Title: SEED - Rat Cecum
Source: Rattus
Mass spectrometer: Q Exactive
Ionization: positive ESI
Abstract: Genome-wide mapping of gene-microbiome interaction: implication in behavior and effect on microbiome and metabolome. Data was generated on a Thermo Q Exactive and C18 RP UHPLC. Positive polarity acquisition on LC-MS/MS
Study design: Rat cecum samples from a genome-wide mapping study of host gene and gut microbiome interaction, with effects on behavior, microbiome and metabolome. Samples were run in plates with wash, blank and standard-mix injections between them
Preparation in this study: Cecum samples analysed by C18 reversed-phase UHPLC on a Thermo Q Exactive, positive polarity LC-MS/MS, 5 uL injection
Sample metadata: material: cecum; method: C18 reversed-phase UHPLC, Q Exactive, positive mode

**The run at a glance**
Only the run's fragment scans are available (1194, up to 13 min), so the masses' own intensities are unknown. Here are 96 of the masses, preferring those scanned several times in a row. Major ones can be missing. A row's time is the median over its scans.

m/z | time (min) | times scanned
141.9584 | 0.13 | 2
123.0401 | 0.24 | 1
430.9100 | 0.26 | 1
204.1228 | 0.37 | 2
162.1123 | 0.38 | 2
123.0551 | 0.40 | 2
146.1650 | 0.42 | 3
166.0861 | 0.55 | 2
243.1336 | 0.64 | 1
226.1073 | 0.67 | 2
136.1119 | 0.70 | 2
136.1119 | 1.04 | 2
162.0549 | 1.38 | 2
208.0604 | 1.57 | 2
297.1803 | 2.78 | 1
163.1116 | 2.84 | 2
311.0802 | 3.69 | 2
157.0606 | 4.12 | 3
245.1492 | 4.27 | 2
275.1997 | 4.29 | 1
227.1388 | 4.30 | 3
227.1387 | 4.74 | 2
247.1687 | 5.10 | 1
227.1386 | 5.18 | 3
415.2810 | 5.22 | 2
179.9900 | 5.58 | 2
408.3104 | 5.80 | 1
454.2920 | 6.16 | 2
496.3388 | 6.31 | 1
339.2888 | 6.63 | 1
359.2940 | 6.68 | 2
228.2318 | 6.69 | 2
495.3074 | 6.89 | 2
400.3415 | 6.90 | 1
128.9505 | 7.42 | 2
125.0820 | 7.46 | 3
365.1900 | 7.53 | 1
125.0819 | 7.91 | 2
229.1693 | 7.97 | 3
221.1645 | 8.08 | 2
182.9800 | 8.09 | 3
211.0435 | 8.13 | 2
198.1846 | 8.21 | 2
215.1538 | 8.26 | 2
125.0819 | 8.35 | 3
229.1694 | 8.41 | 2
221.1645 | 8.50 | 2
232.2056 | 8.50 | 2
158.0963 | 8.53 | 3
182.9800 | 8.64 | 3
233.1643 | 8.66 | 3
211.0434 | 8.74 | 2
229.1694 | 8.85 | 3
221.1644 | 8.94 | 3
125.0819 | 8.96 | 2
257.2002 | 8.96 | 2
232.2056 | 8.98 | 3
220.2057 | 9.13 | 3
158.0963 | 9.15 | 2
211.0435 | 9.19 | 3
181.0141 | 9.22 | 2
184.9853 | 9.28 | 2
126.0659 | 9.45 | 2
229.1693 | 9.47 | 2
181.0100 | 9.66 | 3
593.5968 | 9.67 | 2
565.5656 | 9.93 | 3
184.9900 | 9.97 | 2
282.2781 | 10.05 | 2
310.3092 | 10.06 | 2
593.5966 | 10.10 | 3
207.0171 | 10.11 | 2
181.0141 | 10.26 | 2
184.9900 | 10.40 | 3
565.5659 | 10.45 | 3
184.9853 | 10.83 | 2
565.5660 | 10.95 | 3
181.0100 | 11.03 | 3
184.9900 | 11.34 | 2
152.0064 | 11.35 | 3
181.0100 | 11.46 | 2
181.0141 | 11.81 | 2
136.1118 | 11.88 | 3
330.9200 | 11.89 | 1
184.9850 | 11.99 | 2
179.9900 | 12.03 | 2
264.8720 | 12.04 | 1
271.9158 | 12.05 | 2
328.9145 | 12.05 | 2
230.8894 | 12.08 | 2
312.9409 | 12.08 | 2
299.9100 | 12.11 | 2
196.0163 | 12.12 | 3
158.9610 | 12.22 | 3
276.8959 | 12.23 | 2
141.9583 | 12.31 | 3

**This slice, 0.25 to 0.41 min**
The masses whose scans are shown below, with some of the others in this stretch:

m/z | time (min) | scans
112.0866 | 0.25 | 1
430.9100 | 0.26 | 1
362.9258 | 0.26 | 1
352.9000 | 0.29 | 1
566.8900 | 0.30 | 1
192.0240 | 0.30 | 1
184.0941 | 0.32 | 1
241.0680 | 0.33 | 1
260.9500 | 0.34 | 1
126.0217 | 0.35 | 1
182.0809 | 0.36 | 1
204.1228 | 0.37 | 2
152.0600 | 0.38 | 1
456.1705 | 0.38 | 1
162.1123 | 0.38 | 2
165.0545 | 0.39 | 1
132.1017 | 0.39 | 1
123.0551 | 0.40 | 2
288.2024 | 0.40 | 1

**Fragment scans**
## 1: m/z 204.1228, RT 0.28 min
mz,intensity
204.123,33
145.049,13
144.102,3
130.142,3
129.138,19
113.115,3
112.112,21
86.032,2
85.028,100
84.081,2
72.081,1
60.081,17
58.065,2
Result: Tentatively Acetylcarnitine, CC(=O)OC(CC(=O)O)C[N+](C)(C)C or a related isomer (C9H18NO4, [M]+).
Fragment ions:
- 60.081 = C3H10N+ loss of C6H8O4
- 85.028 = C4H5O2+ loss of C5H13NO2
- 112.112 = C7H14N+ loss of C2H4O4
- 145.049 = C6H9O4+ loss of C3H9N
- 204.123 = C9H18NO4+ precursor

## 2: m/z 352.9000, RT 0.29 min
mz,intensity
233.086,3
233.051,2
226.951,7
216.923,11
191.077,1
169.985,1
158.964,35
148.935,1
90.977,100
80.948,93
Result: Likely inorganic or metal-containing ion.

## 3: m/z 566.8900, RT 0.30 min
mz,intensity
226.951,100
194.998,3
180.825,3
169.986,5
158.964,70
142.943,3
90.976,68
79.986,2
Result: Likely salt cluster ion.

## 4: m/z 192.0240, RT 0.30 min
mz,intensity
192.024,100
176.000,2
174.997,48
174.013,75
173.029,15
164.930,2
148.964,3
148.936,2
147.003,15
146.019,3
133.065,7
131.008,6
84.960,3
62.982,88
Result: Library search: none. No formula scored well. Losses from the precursor: NH3 to 174.997, H2O to 174.013, CH3NO to 147.003, C5H7NO3 to 62.982.

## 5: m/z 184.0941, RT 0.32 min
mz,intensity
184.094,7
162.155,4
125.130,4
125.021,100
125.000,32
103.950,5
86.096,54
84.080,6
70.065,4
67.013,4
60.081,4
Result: Ion formula probably C7H15NNaO3+.
Fragment ions:
- 84.080 = C5H10N+ loss of C2H5NaO3
- 86.096 = C5H12N+ loss of C2H3NaO3
- 125.021 = C4H6NaO3+ loss of C3H9N
- 184.094 = C7H15NNaO3+ precursor

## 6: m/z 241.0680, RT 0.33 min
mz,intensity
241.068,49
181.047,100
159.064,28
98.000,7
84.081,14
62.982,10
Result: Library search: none. No formula scored well. Losses from the precursor: C2H4O2 to 181.047.

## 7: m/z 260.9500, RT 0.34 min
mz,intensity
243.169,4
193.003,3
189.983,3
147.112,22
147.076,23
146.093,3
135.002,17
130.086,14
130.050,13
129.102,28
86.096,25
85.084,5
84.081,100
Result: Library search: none. No formula scored well.

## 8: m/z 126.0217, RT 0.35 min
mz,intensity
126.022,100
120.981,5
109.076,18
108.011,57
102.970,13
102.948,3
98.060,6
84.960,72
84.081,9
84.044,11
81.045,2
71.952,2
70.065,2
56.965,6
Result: C2H7NO3S, seen as [M+H]+; assigned to Taurine, NCCS(=O)(=O)O.

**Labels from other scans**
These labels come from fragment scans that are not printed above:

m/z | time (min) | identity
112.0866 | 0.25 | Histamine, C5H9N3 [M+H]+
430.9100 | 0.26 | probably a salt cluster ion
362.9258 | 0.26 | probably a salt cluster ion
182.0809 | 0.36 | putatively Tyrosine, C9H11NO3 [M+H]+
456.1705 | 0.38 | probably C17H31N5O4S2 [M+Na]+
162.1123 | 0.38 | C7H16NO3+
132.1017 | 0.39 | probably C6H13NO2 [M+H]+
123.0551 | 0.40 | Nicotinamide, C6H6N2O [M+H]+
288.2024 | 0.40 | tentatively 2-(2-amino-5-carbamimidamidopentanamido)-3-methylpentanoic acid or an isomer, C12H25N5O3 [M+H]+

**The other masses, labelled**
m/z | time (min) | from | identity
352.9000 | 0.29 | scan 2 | probably an inorganic or metal-containing ion
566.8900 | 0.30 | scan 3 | probably a salt cluster ion
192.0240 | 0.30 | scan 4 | unassigned
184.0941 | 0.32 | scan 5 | tentatively C7H15NNaO3+
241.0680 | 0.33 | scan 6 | unassigned
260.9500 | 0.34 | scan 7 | unassigned
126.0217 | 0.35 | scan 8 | likely Taurine, C2H7NO3S [M+H]+
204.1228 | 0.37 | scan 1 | tentatively Acetylcarnitine or an isomer, C9H18NO4 [M]+
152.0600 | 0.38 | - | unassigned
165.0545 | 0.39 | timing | probably [M+H-NH3]+ of the molecule that gives 182.0809 (putatively Tyrosine)

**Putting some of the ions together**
- At 0.36 min, 2 masses probably come from one molecule, putatively Tyrosine (C9H11NO3): 182.0809 [M+H]+ and 165.0545 [M+H-NH3]+.